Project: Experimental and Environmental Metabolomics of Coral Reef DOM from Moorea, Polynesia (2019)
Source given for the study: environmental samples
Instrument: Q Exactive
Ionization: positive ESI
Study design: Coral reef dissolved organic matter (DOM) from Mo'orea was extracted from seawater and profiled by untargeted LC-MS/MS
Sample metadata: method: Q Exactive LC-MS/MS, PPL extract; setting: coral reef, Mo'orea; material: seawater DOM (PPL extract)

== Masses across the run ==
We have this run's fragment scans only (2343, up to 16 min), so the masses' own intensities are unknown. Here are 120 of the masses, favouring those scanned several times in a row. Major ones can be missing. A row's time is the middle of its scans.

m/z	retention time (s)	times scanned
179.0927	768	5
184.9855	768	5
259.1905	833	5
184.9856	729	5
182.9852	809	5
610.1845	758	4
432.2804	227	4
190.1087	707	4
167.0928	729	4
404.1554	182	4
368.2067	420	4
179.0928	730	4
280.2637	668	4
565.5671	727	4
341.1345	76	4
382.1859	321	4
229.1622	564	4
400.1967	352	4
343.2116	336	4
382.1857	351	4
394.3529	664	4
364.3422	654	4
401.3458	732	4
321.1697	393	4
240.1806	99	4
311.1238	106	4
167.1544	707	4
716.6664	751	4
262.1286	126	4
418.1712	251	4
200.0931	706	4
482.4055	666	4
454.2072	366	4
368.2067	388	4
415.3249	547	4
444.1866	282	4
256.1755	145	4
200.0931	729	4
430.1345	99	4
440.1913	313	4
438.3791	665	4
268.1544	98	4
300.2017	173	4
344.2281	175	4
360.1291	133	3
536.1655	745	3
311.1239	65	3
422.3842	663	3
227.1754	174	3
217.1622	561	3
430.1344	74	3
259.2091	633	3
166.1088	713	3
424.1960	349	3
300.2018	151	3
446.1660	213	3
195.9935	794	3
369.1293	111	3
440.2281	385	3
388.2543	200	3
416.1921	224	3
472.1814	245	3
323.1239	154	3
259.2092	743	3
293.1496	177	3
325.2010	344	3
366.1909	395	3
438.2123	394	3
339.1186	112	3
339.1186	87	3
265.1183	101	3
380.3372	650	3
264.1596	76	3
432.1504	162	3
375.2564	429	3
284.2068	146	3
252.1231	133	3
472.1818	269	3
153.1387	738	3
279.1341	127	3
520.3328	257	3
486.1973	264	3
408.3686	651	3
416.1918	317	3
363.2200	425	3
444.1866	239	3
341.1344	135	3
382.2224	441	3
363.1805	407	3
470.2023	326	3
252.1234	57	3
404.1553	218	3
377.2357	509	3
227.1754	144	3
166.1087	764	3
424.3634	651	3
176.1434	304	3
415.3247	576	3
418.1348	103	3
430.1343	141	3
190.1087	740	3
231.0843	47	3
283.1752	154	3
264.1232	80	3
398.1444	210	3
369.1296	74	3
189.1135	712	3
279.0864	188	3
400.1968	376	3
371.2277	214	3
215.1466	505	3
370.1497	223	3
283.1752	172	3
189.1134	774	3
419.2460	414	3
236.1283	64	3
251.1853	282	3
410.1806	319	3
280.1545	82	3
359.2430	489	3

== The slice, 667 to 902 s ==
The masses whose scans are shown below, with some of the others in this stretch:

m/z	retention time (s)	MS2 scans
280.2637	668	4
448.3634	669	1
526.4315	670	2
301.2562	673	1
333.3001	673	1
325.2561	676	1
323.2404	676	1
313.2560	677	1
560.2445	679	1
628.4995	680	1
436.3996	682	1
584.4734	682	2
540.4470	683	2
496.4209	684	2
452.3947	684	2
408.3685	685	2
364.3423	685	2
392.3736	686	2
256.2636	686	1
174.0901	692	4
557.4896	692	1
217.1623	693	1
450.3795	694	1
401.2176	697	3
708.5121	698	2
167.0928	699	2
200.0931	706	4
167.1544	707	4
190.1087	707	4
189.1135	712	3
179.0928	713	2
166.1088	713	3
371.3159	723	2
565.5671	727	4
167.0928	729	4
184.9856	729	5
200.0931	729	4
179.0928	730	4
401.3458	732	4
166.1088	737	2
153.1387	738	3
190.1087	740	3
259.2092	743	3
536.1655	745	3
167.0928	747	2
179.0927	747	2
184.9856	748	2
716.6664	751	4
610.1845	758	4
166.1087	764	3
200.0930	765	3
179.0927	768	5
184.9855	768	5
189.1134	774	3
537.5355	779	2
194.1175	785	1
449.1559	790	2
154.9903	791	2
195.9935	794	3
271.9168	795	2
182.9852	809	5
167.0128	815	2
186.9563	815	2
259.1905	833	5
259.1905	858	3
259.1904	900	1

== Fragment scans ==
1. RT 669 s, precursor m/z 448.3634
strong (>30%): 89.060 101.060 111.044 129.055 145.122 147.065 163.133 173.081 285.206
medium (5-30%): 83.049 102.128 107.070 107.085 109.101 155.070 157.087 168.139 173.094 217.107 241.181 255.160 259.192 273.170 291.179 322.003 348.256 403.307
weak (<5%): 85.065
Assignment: [M+NH4]+ of C24H46O6; a weak lead is 2-[2-(2-octanoyloxyethoxy)ethoxy]ethyl decanoate, CCCCCCCCCC(=O)OCCOCCOCCOC(=O)CCCCCCC or something close to it.
Peaks: 83.049 C5H7O+; 85.065 C5H9O+; 101.060 C5H9O2+; 107.070 C4H11O3+; 107.085 C8H11+; 109.101 C8H13+; 111.044 C6H7O2+; 129.055 C6H9O3+; 145.122 C8H17O2+; 147.065 C6H11O4+; 155.070 C8H11O3+; 157.087 C8H13O3+; 163.133 C8H19O3+; 168.139 C10H18NO+; 173.081 C8H13O4+; 217.107 C10H17O5+; 241.181 C14H25O3+

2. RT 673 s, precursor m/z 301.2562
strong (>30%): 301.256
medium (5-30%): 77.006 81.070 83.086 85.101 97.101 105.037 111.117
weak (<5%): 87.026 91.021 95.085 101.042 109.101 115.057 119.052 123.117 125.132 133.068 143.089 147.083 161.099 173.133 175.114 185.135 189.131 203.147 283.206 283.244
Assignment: Ion C18H37OS+, likely [M+H]+ of C18H36OS; structure open.
Peaks: 77.006 C2H5OS+; 81.070 C6H9+; 83.086 C6H11+; 85.101 C6H13+; 87.026 C4H7S+; 91.021 C3H7OS+; 95.085 C7H11+; 97.101 C7H13+; 101.042 C5H9S+; 105.037 C4H9OS+; 109.101 C8H13+; 111.117 C8H15+; 115.057 C6H11S+; 119.052 C5H11OS+; 123.117 C9H15+; 125.132 C9H17+; 133.068 C6H13OS+; 143.089 C8H15S+; 147.083 C7H15OS+; 175.114 C9H19OS+; 185.135 C11H21S+; 189.131 C10H21OS+; 203.147 C11H23OS+ (loss of C7H14); 301.256 precursor

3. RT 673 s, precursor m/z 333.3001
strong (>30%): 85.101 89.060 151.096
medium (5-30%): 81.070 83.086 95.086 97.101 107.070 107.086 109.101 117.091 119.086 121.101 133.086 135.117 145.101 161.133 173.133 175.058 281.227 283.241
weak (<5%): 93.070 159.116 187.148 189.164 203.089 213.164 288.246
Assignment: [M+H]+ of C19H40O4; a weak lead is 2-[2-(2-tridecoxyethoxy)ethoxy]ethanol, CCCCCCCCCCCCCOCCOCCOCCO or something close to it. Class: Organooxygen compounds.
Structure candidates for C19H40O4 [M+H]+, most likely first: 2-[2-(2-tridecoxyethoxy)ethoxy]ethanol, CCCCCCCCCCCCCOCCOCCOCCO, p=18%; not listed, p=82%
Peaks: 81.070 C6H9+; 83.086 C6H11+; 85.101 C6H13+; 93.070 C7H9+; 95.086 C7H11+; 97.101 C7H13+; 107.070 C4H11O3+; 107.086 C8H11+; 109.101 C8H13+; 117.091 C6H13O2+; 119.086 C9H11+; 121.101 C9H13+; 135.117 C10H15+; 151.096 C6H15O4+; 161.133 C12H17+

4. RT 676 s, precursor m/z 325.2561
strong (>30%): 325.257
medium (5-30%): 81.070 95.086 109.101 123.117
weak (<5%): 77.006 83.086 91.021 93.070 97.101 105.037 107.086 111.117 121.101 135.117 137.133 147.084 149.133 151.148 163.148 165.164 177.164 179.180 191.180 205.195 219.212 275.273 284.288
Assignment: Best ion formula, uncertain: C20H37OS+.
Peaks: 77.006 C2H5OS+; 81.070 C6H9+; 83.086 C6H11+; 91.021 C3H7OS+; 93.070 C7H9+; 95.086 C7H11+; 97.101 C7H13+; 105.037 C4H9OS+; 107.086 C8H11+; 109.101 C8H13+; 111.117 C8H15+; 121.101 C9H13+; 123.117 C9H15+; 135.117 C10H15+; 137.133 C10H17+; 147.084 C7H15OS+; 149.133 C11H17+; 151.148 C11H19+; 163.148 C12H19+; 165.164 C12H21+; 177.164 C13H21+; 179.180 C13H23+; 191.180 C14H23+; 205.195 C15H25+; 219.212 C16H27+; 275.273 C20H35+ (loss of H2OS); 325.257 precursor

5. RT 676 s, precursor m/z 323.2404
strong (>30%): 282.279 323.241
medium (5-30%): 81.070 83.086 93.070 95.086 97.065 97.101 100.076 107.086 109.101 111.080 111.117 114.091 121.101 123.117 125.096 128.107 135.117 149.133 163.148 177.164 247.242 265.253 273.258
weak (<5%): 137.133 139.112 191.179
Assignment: Small ions: 163.148 C12H19+, 149.133 C11H17+, 139.112 C9H15O+, 137.133 C10H17+, 135.117 C10H15+, 128.107 C7H14NO+, 125.096 C8H13O+, 123.117 C9H15+, 121.101 C9H13+, 114.091 C6H12NO+, 111.117 C8H15+, 111.080 C7H11O+, 109.101 C8H13+, 107.086 C8H11+, 100.076 C5H10NO+, 97.101 C7H13+, 97.065 C6H9O+, 95.086 C7H11+, 93.070 C7H9+, 83.086 C6H11+, 81.070 C6H9+.

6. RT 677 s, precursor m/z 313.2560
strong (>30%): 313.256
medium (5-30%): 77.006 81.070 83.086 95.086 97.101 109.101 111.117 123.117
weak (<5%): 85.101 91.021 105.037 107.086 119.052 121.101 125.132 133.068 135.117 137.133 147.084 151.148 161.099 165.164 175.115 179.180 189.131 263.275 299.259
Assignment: Best ion formula, uncertain: C19H37OS+.
Peaks: 77.006 C2H5OS+; 81.070 C6H9+; 83.086 C6H11+; 85.101 C6H13+; 91.021 C3H7OS+; 95.086 C7H11+; 97.101 C7H13+; 105.037 C4H9OS+; 107.086 C8H11+; 109.101 C8H13+; 111.117 C8H15+; 119.052 C5H11OS+; 121.101 C9H13+; 123.117 C9H15+; 125.132 C9H17+; 133.068 C6H13OS+; 135.117 C10H15+; 137.133 C10H17+; 147.084 C7H15OS+; 151.148 C11H19+; 161.099 C8H17OS+; 165.164 C12H21+; 175.115 C9H19OS+; 179.180 C13H23+; 189.131 C10H21OS+; 313.256 precursor

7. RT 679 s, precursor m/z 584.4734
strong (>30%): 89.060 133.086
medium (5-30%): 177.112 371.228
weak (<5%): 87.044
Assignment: [M+NH4]+ of C30H62O9; a weak lead is CCCCCCCCCCCCCCOCCOCCOCCOCCOCCOCCOCCOCCO or something close to it.
Peaks: 87.044 C4H7O2+; 89.060 C4H9O2+; 133.086 C6H13O3+; 177.112 C8H17O4+; 371.228 C16H35O9+

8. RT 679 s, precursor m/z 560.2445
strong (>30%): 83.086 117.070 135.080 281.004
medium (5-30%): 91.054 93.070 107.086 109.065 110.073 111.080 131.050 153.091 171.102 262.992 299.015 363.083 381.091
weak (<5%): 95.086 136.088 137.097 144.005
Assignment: Candidate ion formulas, none certain: C24H38N3O12+ 0.11. Small ions: 171.102 C9H15O3+, 153.091 C9H13O2+, 135.080 C9H11O+, 117.070 C9H9+, 111.080 C7H11O+, 109.065 C7H9O+, 107.086 C8H11+, 93.070 C7H9+, 91.054 C7H7+, 83.086 C6H11+.

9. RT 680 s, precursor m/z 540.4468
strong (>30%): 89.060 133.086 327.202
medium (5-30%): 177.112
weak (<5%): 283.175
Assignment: [M+NH4]+ of C28H58O8; a weak lead is CCCCCCCCCCCCCCOCCOCCOCCOCCOCCOCCOCCO or something close to it.
Peaks: 283.175 C12H27O7+; 327.202 C14H31O8+

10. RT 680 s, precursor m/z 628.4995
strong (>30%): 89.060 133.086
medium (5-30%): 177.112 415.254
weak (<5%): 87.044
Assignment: [M+NH4]+ of C32H66O10; a weak lead is CCCCCCCCCCCCCCOCCOCCOCCOCCOCCOCCOCCOCCOCCO or something close to it. Class: Organooxygen compounds.
Peaks: 87.044 C4H7O2+; 89.060 C4H9O2+; 133.086 C6H13O3+; 177.112 C8H17O4+; 415.254 C18H39O10+

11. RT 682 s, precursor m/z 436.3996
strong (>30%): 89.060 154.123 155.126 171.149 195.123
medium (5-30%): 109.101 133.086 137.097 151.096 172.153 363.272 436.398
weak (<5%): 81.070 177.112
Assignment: Best ion formula, uncertain: C24H54NO5+.
Peaks: 81.070 C6H9+; 109.101 C8H13+; 137.097 C9H13O+; 151.096 C6H15O4+; 154.123 C9H16NO+; 195.123 C8H19O5+; 436.398 precursor

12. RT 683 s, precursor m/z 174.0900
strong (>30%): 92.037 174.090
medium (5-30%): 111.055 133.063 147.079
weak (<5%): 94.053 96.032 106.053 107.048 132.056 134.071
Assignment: Losses from the precursor: HCN to 147.079. Small ions: 134.071 C7H8N3+, 132.056 C7H6N3+.

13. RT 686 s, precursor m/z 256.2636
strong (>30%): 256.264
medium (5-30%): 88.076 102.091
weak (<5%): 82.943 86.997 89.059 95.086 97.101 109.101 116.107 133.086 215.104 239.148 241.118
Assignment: [M+H]+ of C16H33NO; a weak lead is Palmitamide, CCCCCCCCCCCCCCCC(N)=O or something close to it. Class: Fatty Acyls.
Peaks: 88.076 C4H10NO+; 95.086 C7H11+; 97.101 C7H13+; 102.091 C5H12NO+; 109.101 C8H13+; 116.107 C6H14NO+; 256.264 precursor

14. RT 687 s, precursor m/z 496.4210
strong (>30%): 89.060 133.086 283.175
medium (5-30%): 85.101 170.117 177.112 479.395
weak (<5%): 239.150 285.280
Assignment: Ion C26H58NO7+, likely [M+NH4]+ of C26H54O7; structure open.
Peaks: 85.101 C6H13+; 170.117 C9H16NO2+; 239.150 C10H23O6+; 283.175 C12H27O7+; 479.395 C26H55O7+ (loss of NH3)

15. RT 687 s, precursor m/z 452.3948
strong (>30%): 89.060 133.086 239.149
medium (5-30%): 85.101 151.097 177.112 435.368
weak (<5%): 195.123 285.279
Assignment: [M+NH4]+ of C24H50O6; probably CCCCCCCCCCCCCCOCCOCCOCCOCCOCCO or a near isomer.
Peaks: 85.101 C6H13+; 151.097 C6H15O4+; 195.123 C8H19O5+; 239.149 C10H23O6+; 435.368 C24H51O6+ (loss of NH3)

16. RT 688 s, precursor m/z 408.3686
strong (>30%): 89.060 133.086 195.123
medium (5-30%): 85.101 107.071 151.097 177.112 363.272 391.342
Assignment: [M+NH4]+ of C22H46O5; a weak lead is 2-[2-[2-(2-tetradecoxyethoxy)ethoxy]ethoxy]ethanol, CCCCCCCCCCCCCCOCCOCCOCCOCCO or something close to it. Class: Organooxygen compounds.
Peaks: 85.101 C6H13+; 107.071 C4H11O3+; 151.097 C6H15O4+; 195.123 C8H19O5+; 391.342 C22H47O5+ (loss of NH3)

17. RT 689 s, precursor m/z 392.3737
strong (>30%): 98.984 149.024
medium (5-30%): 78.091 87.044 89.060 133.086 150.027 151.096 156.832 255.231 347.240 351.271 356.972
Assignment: Composition C22H50NO4+; not identified further. This scan alone may not settle the call. Much of the strong signal is not assigned to this ion.

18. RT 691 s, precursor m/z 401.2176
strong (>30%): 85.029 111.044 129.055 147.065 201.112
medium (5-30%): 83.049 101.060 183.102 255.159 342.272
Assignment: Best ion formula, uncertain: C20H33O8+.
Peaks: 83.049 C5H7O+; 85.029 C4H5O2+; 101.060 C5H9O2+; 111.044 C6H7O2+; 129.055 C6H9O3+; 147.065 C6H11O4+; 183.102 C10H15O3+; 201.112 C10H17O4+; 255.159 C14H23O4+

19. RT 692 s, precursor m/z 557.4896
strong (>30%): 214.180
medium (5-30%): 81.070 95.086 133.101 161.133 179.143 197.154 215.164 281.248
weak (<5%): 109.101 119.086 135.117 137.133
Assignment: Best ion formula, uncertain: C32H65N2O5+. Another ion of the same compound would help confirm this.
Peaks: 81.070 C6H9+; 95.086 C7H11+; 109.101 C8H13+; 119.086 C9H11+; 133.101 C10H13+; 135.117 C10H15+; 137.133 C10H17+; 161.133 C12H17+; 179.143 C12H19O+; 197.154 C12H21O2+; 214.180 C12H24NO2+; 215.164 C12H23O3+; 281.248 C18H33O2+

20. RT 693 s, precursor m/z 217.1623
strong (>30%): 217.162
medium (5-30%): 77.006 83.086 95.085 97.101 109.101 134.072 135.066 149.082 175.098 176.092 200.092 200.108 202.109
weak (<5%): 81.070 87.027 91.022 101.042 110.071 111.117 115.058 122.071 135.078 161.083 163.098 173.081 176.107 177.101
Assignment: Composition C12H25OS+; not identified further. This scan alone may not settle the call.

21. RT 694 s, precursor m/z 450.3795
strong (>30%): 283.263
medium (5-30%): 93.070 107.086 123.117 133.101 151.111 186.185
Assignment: Ion C24H52NO6+, likely [M+NH4]+ of C24H48O6; structure open. Much of the strong signal is not assigned to this ion.

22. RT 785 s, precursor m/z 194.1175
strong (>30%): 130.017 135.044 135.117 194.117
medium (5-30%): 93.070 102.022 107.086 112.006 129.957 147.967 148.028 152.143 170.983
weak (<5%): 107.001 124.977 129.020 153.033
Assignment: Composition C11H16NO2+; not identified further. This scan alone may not settle the call.
Peaks: 93.070 C7H9+; 107.086 C8H11+ (loss of C3H5NO2); 135.044 C8H7O2+ (loss of C3H9N); 135.117 C10H15+ (loss of CHNO2); 194.117 precursor

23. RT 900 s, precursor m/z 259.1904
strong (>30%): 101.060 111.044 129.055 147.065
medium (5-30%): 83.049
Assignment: [M+H]+ of C14H26O4; probably Mono(2-ethylhexyl) adipate, CCCCC(CC)COC(=O)CCCCC(=O)O or a near isomer.
Structure candidates for C14H26O4 [M+H]+, most likely first: Mono(2-ethylhexyl) adipate, CCCCC(CC)COC(=O)CCCCC(=O)O, p=31%; Diisobutyl adipate, CC(C)COC(=O)CCCCC(=O)OCC(C)C, p=4%; not listed, p=65%
Peaks: 83.049 C5H7O+; 101.060 C5H9O2+; 111.044 C6H7O2+; 129.055 C6H9O3+; 147.065 C6H11O4+

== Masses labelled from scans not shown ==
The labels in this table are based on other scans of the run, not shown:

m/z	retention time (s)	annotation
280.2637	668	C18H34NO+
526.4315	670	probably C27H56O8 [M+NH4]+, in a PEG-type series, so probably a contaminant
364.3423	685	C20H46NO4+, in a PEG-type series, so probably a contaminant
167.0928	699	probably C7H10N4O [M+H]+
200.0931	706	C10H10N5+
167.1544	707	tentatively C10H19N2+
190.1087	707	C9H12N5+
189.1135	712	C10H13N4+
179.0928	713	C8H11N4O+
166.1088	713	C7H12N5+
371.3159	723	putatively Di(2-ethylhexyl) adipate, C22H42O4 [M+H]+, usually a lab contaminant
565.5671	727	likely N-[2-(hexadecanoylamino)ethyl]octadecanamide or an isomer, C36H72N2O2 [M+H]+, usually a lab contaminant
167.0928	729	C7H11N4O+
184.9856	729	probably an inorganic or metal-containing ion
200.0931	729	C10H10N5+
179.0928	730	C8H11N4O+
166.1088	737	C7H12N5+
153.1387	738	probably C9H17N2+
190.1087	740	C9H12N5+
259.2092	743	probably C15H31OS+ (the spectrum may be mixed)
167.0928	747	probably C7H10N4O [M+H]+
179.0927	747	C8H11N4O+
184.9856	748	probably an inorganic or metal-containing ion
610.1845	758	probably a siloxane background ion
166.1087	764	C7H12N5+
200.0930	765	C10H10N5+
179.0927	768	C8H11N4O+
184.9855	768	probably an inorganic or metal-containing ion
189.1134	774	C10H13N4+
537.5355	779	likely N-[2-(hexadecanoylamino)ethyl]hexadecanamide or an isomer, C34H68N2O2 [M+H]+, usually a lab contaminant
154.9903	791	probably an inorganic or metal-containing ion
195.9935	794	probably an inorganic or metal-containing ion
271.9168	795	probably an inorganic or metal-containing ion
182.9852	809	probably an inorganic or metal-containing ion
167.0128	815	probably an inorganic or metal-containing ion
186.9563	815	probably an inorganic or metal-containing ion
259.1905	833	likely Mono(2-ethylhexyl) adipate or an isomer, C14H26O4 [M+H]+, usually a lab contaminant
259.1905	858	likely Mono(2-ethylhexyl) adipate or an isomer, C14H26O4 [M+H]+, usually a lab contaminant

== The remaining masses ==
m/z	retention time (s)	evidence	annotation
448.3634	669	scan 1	tentatively 2-[2-(2-octanoyloxyethoxy)ethoxy]ethyl decanoate or an isomer, C24H46O6 [M+NH4]+, usually a lab contaminant
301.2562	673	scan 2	probably C18H36OS [M+H]+
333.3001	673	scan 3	tentatively 2-[2-(2-tridecoxyethoxy)ethoxy]ethanol or an isomer, C19H40O4 [M+H]+, usually a lab contaminant
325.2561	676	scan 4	tentatively C20H37OS+
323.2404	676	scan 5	unknown
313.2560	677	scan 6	tentatively C19H37OS+
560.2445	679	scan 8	unknown
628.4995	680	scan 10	tentatively CCCCCCCCCCCCCCOCCOCCOCCOCCOCCOCCOCCOCCOCCO or an isomer, C32H66O10 [M+NH4]+, usually a lab contaminant
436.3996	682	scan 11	tentatively C24H54NO5+
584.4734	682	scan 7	tentatively CCCCCCCCCCCCCCOCCOCCOCCOCCOCCOCCOCCOCCO or an isomer, C30H62O9 [M+NH4]+, usually a lab contaminant
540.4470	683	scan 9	tentatively CCCCCCCCCCCCCCOCCOCCOCCOCCOCCOCCOCCO or an isomer, C28H58O8 [M+NH4]+, usually a lab contaminant
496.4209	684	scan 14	probably C26H54O7 [M+NH4]+, in a PEG-type series, so probably a contaminant
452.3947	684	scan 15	likely CCCCCCCCCCCCCCOCCOCCOCCOCCOCCO or an isomer, C24H50O6 [M+NH4]+, usually a lab contaminant
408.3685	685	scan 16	tentatively 2-[2-[2-(2-tetradecoxyethoxy)ethoxy]ethoxy]ethanol or an isomer, C22H46O5 [M+NH4]+, usually a lab contaminant
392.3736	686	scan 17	probably C22H50NO4+ (the spectrum may be mixed)
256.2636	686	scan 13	tentatively Palmitamide or an isomer, C16H33NO [M+H]+, usually a lab contaminant
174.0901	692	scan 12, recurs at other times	unknown (perhaps background, or a peak's tail)
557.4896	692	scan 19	tentatively C32H65N2O5+
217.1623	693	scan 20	probably C12H25OS+
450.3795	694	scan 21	probably C24H48O6 [M+NH4]+ (the spectrum may be mixed)
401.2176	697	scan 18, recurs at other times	tentatively C20H33O8+ (perhaps background, or a peak's tail)
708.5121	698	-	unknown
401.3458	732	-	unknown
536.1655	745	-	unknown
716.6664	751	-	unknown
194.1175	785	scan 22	probably C11H16NO2+
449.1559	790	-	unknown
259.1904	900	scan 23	likely Mono(2-ethylhexyl) adipate or an isomer, C14H26O4 [M+H]+, usually a lab contaminant